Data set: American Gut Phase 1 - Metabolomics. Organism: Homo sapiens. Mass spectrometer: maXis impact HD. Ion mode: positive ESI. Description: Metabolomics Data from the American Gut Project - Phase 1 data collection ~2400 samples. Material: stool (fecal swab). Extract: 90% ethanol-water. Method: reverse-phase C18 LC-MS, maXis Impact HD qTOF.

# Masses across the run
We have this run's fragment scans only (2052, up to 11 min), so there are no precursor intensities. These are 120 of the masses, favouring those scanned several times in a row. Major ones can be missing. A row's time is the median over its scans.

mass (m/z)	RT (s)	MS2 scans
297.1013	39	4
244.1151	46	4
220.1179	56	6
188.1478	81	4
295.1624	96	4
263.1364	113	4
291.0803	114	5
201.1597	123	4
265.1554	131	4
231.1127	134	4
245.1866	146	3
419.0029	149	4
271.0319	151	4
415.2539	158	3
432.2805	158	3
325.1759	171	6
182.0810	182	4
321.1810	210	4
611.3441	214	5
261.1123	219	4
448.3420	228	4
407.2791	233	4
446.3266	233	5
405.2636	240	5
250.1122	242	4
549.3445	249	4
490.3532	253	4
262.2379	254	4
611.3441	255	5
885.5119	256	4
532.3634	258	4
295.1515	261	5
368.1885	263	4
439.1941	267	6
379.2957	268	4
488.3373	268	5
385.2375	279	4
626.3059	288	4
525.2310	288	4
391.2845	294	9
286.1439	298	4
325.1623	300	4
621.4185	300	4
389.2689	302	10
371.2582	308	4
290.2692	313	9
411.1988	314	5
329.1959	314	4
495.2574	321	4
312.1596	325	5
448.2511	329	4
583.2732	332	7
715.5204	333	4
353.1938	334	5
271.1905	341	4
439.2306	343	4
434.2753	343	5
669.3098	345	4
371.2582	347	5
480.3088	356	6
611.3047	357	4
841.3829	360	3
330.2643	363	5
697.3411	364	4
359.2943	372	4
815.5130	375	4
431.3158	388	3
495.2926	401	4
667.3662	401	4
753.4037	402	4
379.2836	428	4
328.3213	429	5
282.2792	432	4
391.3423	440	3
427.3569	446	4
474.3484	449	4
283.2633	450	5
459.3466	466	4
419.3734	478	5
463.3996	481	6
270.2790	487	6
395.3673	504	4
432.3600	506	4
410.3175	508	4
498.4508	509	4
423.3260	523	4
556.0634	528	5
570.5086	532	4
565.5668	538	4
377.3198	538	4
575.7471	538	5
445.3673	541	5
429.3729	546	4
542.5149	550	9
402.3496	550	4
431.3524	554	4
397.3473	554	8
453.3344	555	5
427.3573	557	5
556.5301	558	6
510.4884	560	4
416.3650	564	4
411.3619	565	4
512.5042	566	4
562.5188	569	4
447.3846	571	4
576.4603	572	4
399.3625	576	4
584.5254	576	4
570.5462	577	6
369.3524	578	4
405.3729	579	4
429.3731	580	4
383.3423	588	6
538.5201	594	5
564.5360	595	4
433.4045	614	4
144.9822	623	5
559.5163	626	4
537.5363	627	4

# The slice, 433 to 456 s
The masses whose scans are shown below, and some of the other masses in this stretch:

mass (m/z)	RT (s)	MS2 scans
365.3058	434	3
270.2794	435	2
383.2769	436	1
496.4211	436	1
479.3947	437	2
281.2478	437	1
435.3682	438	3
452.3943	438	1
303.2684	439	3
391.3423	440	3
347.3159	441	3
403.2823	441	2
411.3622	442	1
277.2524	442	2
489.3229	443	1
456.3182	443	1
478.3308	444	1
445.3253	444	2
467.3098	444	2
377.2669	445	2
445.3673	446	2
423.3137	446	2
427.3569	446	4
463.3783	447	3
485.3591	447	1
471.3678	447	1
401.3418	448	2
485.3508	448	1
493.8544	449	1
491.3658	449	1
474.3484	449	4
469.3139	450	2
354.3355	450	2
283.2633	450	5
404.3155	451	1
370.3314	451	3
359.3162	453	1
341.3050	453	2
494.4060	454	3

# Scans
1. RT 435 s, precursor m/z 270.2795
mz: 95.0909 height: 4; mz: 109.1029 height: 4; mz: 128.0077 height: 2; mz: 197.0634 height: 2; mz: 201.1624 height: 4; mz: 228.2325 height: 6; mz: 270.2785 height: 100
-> Best ion formula, uncertain: C17H36NO+.

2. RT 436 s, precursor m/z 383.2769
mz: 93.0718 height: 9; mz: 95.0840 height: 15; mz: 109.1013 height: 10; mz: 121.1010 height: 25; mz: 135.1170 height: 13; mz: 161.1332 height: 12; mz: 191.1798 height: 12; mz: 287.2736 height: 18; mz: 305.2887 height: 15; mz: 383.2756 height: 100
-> Fragments with one fitting formula: 121.1010 C9H13+, 109.1013 C8H13+.

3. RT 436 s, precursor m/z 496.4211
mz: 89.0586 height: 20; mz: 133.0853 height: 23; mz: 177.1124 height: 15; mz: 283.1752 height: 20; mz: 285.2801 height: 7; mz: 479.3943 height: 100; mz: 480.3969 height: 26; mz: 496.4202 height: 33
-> [M+NH4]+ of C26H54O7; a weak lead is 3,6,9,12,15,18-Hexaoxadotriacontan-1-ol, CCCCCCCCCCCCCCOCCOCCOCCOCCOCCOCCO or something close to it. Estimated probability 0.67. Class: Organooxygen compounds.
Fragment ions:
m/z 283.1752 C12H27O7+
m/z 479.3943 C26H55O7+
m/z 496.4202 C26H58NO7+ precursor

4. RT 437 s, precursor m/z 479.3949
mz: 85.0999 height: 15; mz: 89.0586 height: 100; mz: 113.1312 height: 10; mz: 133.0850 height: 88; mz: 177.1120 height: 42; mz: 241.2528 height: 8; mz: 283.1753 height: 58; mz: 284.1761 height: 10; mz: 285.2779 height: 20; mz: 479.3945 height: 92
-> Elutes with scan 3, and together they fit one molecule, C26H54O7, as [M+NH4]+ there and [M+H]+ here. So this ion is probably C26H55O7+.
Chance of each structure for C26H54O7 [M+H]+:
3,6,9,12,15,18-Hexaoxadotriacontan-1-ol, CCCCCCCCCCCCCCOCCOCCOCCOCCOCCOCCO 47%
none of these 53%
Fragment ions:
m/z 113.1312 C8H17+
m/z 241.2528 C16H33O+
m/z 285.2779 C18H37O2+
m/z 479.3945 C26H55O7+ precursor

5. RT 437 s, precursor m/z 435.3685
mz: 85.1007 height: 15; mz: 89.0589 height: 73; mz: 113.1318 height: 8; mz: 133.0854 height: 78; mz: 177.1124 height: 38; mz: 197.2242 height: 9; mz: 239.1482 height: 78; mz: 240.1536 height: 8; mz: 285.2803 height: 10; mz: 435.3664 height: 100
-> C24H51O6+; most likely C24H50O6 as [M+H]+. No structure assigned. Estimated probability 0.99.
Chance of each structure for C24H50O6 [M+H]+:
CCCCCCCCCCCCCCOCCOCCOCCOCCOCCO 47%
none of these 53%
Fragment ions:
m/z 85.1007 C6H13+
m/z 113.1318 C8H17+
m/z 239.1482 C10H23O6+
m/z 435.3664 C24H51O6+ precursor

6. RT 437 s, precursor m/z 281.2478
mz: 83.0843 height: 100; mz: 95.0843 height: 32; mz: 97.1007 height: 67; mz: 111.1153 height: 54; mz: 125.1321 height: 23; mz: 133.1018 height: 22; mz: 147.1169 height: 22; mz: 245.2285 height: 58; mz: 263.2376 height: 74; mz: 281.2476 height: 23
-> Composition C18H33O2+; not identified further. A better scan would help confirm this. Estimated probability 0.98.
Fragment ions:
m/z 83.0843 C6H11+
m/z 95.0843 C7H11+
m/z 97.1007 C7H13+
m/z 125.1321 C9H17+
m/z 147.1169 C11H15+
m/z 281.2476 C18H33O2+ precursor

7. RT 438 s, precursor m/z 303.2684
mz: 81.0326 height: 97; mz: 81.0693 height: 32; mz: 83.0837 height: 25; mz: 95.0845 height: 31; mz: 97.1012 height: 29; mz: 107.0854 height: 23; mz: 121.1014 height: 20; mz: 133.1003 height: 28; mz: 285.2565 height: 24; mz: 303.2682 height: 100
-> Composition C21H35O+; not identified further. Estimated probability 1.00.
Chance of each structure for C21H34O [M+H]+:
2-[(8Z,11Z)-heptadeca-8,11-dienyl]furan, CCCCCC=CCC=CCCCCCCCc1ccco1 11%
none of these 89%
Fragment ions:
m/z 81.0326 C5H5O+
m/z 81.0693 C6H9+
m/z 95.0845 C7H11+
m/z 97.1012 C7H13+
m/z 107.0854 C8H11+
m/z 121.1014 C9H13+
m/z 133.1003 C10H13+
m/z 285.2565 C21H33+
m/z 303.2682 C21H35O+ precursor

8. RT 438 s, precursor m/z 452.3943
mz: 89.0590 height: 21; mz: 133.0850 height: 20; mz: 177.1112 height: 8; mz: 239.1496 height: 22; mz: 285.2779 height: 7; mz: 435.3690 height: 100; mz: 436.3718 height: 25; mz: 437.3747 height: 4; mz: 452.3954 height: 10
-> Appears at about the same time as scan 5, and together they fit one molecule, C24H50O6, as [M+H]+ there and [M+NH4]+ here. The ion is then C24H54NO6+.

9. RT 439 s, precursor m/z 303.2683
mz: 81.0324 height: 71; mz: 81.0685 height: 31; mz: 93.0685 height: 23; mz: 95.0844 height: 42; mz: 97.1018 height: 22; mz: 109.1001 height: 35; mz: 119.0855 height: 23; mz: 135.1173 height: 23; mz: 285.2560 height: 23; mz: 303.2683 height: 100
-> Composition C21H35O+; not identified further. A better scan would help confirm this. Estimated probability 0.97.
Chance of each structure for C21H34O [M+H]+:
CCC1CCC2C3CCC4=CCCCC4(C)C3C(O)CC12C 13%
CC12CCC(O)CC1=CCC1C2CCC2(C)C1CCC2(C)C 8%
CCC1CCC2C3CCC4CC(=O)CCC4(C)C3CCC12C 5%
none of these 74%
Fragment ions:
m/z 81.0324 C5H5O+
m/z 95.0844 C7H11+
m/z 97.1018 C7H13+
m/z 109.1001 C8H13+
m/z 119.0855 C9H11+
m/z 135.1173 C10H15+
m/z 285.2560 C21H33+
m/z 303.2683 C21H35O+ precursor

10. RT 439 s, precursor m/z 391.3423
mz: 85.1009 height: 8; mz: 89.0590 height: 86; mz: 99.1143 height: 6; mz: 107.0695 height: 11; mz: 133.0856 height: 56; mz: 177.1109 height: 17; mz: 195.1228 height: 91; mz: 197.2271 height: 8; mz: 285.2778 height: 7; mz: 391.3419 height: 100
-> C22H47O5+; most likely C22H46O5 as [M+H]+. No structure assigned. Estimated probability 0.99. Class: Organooxygen compounds.
Chance of each structure for C22H46O5 [M+H]+:
2-[2-[2-(2-tetradecoxyethoxy)ethoxy]ethoxy]ethanol, CCCCCCCCCCCCCCOCCOCCOCCOCCO 48%
none of these 52%
Fragment ions:
m/z 85.1009 C6H13+
m/z 107.0695 C4H11O3+
m/z 195.1228 C8H19O5+
m/z 285.2778 C18H37O2+
m/z 391.3419 C22H47O5+ precursor

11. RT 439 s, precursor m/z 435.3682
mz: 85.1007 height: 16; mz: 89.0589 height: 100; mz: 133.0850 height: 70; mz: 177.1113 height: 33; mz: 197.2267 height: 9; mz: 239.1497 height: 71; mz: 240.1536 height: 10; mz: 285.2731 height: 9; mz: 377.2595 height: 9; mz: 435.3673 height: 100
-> C24H51O6+; most likely C24H50O6 as [M+H]+. No structure assigned. Estimated probability 0.98. Class: Organooxygen compounds.
Chance of each structure for C24H50O6 [M+H]+:
CCCCCCCCCCCCCCOCCOCCOCCOCCOCCO 47%
none of these 53%
Fragment ions:
m/z 85.1007 C6H13+
m/z 197.2267 C14H29+
m/z 435.3673 C24H51O6+ precursor

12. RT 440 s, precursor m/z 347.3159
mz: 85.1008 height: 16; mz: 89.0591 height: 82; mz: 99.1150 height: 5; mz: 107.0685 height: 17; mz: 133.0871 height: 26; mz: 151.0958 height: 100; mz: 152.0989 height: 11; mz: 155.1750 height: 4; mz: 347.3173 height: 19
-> [M+H]+ of C20H42O4; a weak lead is 2-[2-(2-tetradecoxyethoxy)ethoxy]ethanol, CCCCCCCCCCCCCCOCCOCCOCCO or something close to it. A better scan would help confirm this. Estimated probability 0.58.
Fragment ions:
m/z 85.1008 C6H13+
m/z 151.0958 C6H15O4+
m/z 347.3173 C20H43O4+ precursor

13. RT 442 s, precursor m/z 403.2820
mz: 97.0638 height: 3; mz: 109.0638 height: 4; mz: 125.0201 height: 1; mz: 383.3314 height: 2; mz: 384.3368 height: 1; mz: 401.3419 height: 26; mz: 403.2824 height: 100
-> Best ion formula, uncertain: C23H40NaO4+. Another ion of the same compound would help confirm this.

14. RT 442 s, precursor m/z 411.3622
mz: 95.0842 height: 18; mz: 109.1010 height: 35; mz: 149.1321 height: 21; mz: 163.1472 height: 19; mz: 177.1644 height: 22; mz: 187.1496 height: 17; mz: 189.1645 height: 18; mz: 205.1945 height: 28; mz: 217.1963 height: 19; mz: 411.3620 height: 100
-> Composition C29H47O+; not identified further.

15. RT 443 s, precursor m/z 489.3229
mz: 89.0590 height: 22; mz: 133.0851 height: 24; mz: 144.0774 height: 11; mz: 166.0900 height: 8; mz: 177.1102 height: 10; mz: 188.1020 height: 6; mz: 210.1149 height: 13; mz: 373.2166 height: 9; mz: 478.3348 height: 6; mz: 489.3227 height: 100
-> Fragments with one fitting formula: 133.0851 C6H13O3+, 89.0590 C4H9O2+. Possible markers: 133.0851 (polyethylene glycol unit), 89.0590 (polyethylene glycol unit).

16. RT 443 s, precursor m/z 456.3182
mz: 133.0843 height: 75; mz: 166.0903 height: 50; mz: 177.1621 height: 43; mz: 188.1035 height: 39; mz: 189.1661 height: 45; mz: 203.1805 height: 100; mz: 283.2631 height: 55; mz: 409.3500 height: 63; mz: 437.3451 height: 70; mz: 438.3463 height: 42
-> Best ion formula, uncertain: C22H42N5O5+. This spectrum alone may not be enough to confirm it.

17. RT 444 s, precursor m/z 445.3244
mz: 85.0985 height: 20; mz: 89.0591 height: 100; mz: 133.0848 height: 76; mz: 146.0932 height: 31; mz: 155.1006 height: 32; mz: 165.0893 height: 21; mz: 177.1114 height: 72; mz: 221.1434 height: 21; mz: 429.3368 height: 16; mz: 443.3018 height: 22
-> Fragments with one fitting formula: 89.0591 C4H9O2+. Possible markers: 89.0591 (polyethylene glycol unit).

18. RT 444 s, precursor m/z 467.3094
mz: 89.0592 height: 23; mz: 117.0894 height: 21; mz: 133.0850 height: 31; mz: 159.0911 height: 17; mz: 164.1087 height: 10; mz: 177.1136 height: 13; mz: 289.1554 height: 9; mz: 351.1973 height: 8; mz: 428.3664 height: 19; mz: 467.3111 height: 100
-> Fragments with one fitting formula: 159.0911 C10H11N2+, 89.0592 C4H9O2+. Possible markers: 159.0911 (tryptophan immonium), 89.0592 (polyethylene glycol unit).

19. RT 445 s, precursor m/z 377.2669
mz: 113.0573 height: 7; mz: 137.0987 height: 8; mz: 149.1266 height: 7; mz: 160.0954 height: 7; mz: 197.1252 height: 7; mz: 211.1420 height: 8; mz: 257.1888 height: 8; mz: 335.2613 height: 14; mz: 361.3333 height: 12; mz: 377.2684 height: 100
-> No confident match or formula.

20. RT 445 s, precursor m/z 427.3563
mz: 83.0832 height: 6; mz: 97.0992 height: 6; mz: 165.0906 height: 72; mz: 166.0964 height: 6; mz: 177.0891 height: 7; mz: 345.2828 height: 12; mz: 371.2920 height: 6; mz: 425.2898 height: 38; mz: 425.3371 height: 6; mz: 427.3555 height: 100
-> Best ion formula, uncertain: C29H47O2+. Estimated probability 0.69.
Chance of each structure for C29H46O2 [M+H]+:
CC(C)=CCCC(C)=CCCC(C)CCCC1(C)CCc2c(C)c(O)c(C)c(C)c2O1 31%
Cc1c(C)c2c(c(C)c1O)CCC(C)(CCCC(C)CC=CC(C)C=CCC(C)C)O2 14%
none of these 55%
Fragment ions:
m/z 165.0906 C10H13O2+
m/z 427.3555 C29H47O2+ precursor

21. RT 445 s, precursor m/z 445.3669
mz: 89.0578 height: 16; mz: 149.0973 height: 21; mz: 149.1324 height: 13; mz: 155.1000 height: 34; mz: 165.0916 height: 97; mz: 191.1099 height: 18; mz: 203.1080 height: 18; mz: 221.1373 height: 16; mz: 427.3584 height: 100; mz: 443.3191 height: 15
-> Composition C29H49O3+; not identified further. A better scan would help confirm this.

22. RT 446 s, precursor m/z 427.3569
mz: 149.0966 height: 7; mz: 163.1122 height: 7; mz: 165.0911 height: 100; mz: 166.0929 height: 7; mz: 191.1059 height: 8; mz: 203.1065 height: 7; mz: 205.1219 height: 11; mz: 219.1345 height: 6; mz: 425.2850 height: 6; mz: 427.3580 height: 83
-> Composition C29H47O2+; not identified further. Estimated probability 0.94. Class: Prenol lipids.
Chance of each structure for C29H46O2 [M+H]+:
CC(C)=CCCC(C)=CCCC(C)CCCC1(C)CCc2c(C)c(O)c(C)c(C)c2O1 35%
none of these 65%
Fragment ions:
m/z 149.0966 C10H13O+
m/z 165.0911 C10H13O2+
m/z 191.1059 C12H15O2+
m/z 203.1065 C13H15O2+
m/z 205.1219 C13H17O2+
m/z 427.3580 C29H47O2+ precursor

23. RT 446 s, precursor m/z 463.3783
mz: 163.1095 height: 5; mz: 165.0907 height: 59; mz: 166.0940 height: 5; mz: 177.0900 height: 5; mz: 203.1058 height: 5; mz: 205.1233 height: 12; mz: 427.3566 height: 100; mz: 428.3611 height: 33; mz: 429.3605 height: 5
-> [M+H]+ of C29H50O4; a weak lead is Cc1c(C)c2c(c(C)c1O)CCC(C)(CCCC(C)CCCC(C)(O)CCCC(C)(C)O)O2 or something close to it. Estimated probability 0.51. Class: Prenol lipids.
Chance of each structure for C29H50O4 [M+H]+:
Cc1c(C)c2c(c(C)c1O)CCC(C)(CCCC(C)CCCC(C)(O)CCCC(C)(C)O)O2 37%
CC1=C(C)C(=O)C(CCC(C)(O)CCCC(C)CCCC(C)CCCC(C)(C)O)=C(C)C1=O 10%
Cc1c(C)c2c(c(C)c1O)CCC(C)(CCCC(C)CC(O)CC(C)CCCC(C)(C)O)O2 9%
Cc1c(C)c2c(c(C)c1O)CC(O)C(C)(CCCC(C)CCCC(C)CCCC(C)CO)O2 (in silico) 4%
none of these 40%
Fragment ions:
m/z 165.0907 C10H13O2+
m/z 177.0900 C11H13O2+
m/z 203.1058 C13H15O2+
m/z 427.3566 C29H47O2+

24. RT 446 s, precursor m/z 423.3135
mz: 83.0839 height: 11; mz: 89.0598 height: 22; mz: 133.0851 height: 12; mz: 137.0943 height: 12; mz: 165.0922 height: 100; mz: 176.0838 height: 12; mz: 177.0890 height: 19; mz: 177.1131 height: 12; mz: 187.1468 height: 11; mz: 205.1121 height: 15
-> Fragments with one fitting formula: 133.0851 C6H13O3+, 89.0598 C4H9O2+. Possible markers: 89.0598 (polyethylene glycol unit).

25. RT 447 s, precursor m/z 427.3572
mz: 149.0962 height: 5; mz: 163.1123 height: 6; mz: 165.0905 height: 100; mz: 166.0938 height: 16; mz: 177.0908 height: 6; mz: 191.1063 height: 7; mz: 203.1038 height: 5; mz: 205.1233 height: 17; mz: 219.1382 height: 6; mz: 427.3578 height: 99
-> Appears at about the same time as scan 23, and the two masses fit one molecule, C29H50O4, as [M+H]+ there and [M+H-2H2O]+ here. That would make the ion C29H47O2+.
Chance of each structure for C29H46O2 [M+H]+:
CC(C)=CCCC(C)=CCCC(C)CCCC1(C)CCc2c(C)c(O)c(C)c(C)c2O1 35%
none of these 65%
Fragment ions:
m/z 149.0962 C10H13O+
m/z 165.0905 C10H13O2+
m/z 177.0908 C11H13O2+
m/z 191.1063 C12H15O2+
m/z 219.1382 C14H19O2+
m/z 427.3578 C29H47O2+ precursor

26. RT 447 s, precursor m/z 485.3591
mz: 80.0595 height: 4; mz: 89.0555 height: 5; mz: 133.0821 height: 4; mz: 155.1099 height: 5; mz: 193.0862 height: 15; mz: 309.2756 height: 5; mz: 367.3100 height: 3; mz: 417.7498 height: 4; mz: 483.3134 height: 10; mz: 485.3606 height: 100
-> Elutes with scan 23, and the two masses fit one molecule, C29H50O4, as [M+H]+ there and [M+Na]+ here. The ion is then C29H50NaO4+.

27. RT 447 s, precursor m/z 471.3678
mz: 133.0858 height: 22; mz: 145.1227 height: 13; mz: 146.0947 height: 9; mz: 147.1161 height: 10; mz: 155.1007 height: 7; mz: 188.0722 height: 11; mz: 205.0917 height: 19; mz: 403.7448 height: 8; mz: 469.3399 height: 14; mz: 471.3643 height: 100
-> Best ion formula, uncertain: C27H51O6+.

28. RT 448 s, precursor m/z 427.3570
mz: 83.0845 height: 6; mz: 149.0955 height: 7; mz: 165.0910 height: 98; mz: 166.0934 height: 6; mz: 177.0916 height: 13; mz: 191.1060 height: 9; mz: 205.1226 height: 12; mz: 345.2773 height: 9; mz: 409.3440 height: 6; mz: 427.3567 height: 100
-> Elutes with scan 23, and together they fit one molecule, C29H50O4, as [M+H]+ there and [M+H-2H2O]+ here. So this ion is probably C29H47O2+.
Chance of each structure for C29H46O2 [M+H]+:
CC(C)=CCCC(C)=CCCC(C)CCCC1(C)CCc2c(C)c(O)c(C)c(C)c2O1 43%
C=CC(C(C)CCC=C(C)CCCC(C)C)C1(C)CCc2c(C)c(O)c(C)c(C)c2O1 5%
CC(C)=CCCC(C)=CCCC(C)=CCCC(C)CCc1c(C)c(O)c(C)c(C)c1O 3%
none of these 49%
Fragment ions:
m/z 83.0845 C6H11+
m/z 149.0955 C10H13O+
m/z 165.0910 C10H13O2+
m/z 191.1060 C12H15O2+
m/z 205.1226 C13H17O2+
m/z 345.2773 C23H37O2+
m/z 409.3440 C29H45O+
m/z 427.3567 C29H47O2+ precursor

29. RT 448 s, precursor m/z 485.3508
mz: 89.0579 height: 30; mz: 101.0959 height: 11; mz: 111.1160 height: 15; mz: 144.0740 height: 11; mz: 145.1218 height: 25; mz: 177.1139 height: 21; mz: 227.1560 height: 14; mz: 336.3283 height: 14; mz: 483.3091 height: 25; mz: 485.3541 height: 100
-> Fragments with one fitting formula: 145.1218 C8H17O2+, 111.1160 C8H15+, 101.0959 C6H13O+.

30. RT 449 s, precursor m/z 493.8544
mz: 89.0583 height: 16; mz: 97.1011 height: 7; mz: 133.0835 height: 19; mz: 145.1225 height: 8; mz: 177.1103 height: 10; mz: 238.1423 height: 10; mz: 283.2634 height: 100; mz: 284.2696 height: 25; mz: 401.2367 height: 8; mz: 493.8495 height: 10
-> Fragments with one fitting formula: 97.1011 C7H13+.

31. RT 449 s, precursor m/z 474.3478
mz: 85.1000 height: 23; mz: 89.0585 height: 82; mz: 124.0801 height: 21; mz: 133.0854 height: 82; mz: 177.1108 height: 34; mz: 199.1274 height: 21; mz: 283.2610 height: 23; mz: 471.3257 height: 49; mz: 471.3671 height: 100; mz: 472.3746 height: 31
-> Fragments with one fitting formula: 133.0854 C6H13O3+. Possible markers: 133.0854 (polyethylene glycol unit).

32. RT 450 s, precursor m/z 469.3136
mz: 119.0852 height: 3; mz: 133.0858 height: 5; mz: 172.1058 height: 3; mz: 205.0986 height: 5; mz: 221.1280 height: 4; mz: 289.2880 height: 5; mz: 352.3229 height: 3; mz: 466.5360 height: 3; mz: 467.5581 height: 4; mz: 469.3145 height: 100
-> Best ion formula, uncertain: C24H46NaO7+. Another ion of the same compound would help confirm this.

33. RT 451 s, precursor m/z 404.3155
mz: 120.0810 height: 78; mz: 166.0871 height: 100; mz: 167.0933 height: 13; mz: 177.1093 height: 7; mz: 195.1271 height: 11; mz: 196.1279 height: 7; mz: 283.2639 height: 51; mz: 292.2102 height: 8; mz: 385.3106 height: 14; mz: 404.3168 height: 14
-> Composition C25H42NO3+; not identified further. A better scan would help confirm this.

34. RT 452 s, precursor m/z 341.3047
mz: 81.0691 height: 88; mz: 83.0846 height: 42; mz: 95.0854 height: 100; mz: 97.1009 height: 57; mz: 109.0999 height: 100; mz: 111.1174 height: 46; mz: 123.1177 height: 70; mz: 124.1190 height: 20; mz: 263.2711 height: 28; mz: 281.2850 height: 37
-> Composition C21H41O3+; not identified further. A better scan would help confirm this. Estimated probability 0.93.
Fragment ions:
m/z 81.0691 C6H9+
m/z 83.0846 C6H11+
m/z 95.0854 C7H11+
m/z 97.1009 C7H13+
m/z 109.0999 C8H13+
m/z 111.1174 C8H15+

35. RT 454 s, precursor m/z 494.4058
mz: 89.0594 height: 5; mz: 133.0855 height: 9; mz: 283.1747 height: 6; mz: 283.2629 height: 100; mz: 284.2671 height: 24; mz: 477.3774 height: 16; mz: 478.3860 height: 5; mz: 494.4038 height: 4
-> Composition C26H56NO7+; not identified further. Some main peaks are unassigned, so the spectrum may be mixed.

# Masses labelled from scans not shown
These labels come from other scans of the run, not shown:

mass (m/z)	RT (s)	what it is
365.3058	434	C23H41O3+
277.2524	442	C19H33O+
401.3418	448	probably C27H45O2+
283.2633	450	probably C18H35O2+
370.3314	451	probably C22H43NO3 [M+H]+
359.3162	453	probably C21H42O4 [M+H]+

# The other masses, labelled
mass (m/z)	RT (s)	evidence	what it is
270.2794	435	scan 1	tentatively C17H36NO+
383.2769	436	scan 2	unassigned
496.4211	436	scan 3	tentatively 3,6,9,12,15,18-Hexaoxadotriacontan-1-ol or an isomer, C26H54O7 [M+NH4]+, usually a lab contaminant
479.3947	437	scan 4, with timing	probably [M+H]+ of the molecule that gives 496.4211 (tentatively 3,6,9,12,15,18-Hexaoxadotriacontan-1-ol or an isomer), usually a lab contaminant
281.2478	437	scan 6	probably C18H33O2+
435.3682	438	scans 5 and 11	probably C24H50O6 [M+H]+
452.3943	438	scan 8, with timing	probably [M+NH4]+ of the molecule that gives 435.3682 (C24H50O6)
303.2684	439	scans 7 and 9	C21H35O+
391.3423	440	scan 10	probably C22H46O5 [M+H]+
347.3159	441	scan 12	tentatively 2-[2-(2-tetradecoxyethoxy)ethoxy]ethanol or an isomer, C20H42O4 [M+H]+, usually a lab contaminant
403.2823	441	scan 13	tentatively C23H40NaO4+
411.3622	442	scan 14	probably C29H47O+
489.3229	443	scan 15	unassigned
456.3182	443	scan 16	tentatively C22H42N5O5+
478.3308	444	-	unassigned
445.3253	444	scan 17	unassigned
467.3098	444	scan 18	unassigned
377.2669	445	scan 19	unassigned
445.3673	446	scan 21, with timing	probably [M+H-H2O]+ of the molecule that gives 463.3783 (C29H50O4)
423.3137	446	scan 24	unassigned
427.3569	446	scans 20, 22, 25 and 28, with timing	probably [M+H-2H2O]+ of the molecule that gives 463.3783 (C29H50O4)
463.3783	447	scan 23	tentatively Cc1c(C)c2c(c(C)c1O)CCC(C)(CCCC(C)CCCC(C)(O)CCCC(C)(C)O)O2 or an isomer, C29H50O4 [M+H]+
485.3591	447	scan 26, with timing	probably [M+Na]+ of the molecule that gives 463.3783 (C29H50O4)
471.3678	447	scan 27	tentatively C27H51O6+
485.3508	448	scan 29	unassigned
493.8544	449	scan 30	unassigned
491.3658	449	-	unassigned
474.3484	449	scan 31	unassigned
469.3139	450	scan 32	tentatively C24H46NaO7+
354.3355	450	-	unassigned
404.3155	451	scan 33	probably C25H42NO3+
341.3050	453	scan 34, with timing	probably [M+H-H2O]+ of the molecule that gives 359.3162 (C21H42O4)
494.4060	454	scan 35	probably C26H56NO7+ (the spectrum may be mixed)

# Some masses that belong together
- At 436 s, 2 masses probably come from one molecule, tentatively 3,6,9,12,15,18-Hexaoxadotriacontan-1-ol or an isomer (C26H54O7), usually a lab contaminant: 496.4211 [M+NH4]+ and 479.3947 [M+H]+.
- At 438 s, 2 masses probably come from one molecule, C24H50O6: 435.3682 [M+H]+ and 452.3943 [M+NH4]+.
- At 447 s, 4 masses probably come from one molecule, tentatively Cc1c(C)c2c(c(C)c1O)CCC(C)(CCCC(C)CCCC(C)(O)CCCC(C)(C)O)O2 or an isomer (C29H50O4): 463.3783 [M+H]+, 485.3591 [M+Na]+, 445.3673 [M+H-H2O]+ and 427.3569 [M+H-2H2O]+.
- At 453 s, 2 masses probably come from one molecule, C21H42O4: 359.3162 [M+H]+ and 341.3050 [M+H-H2O]+.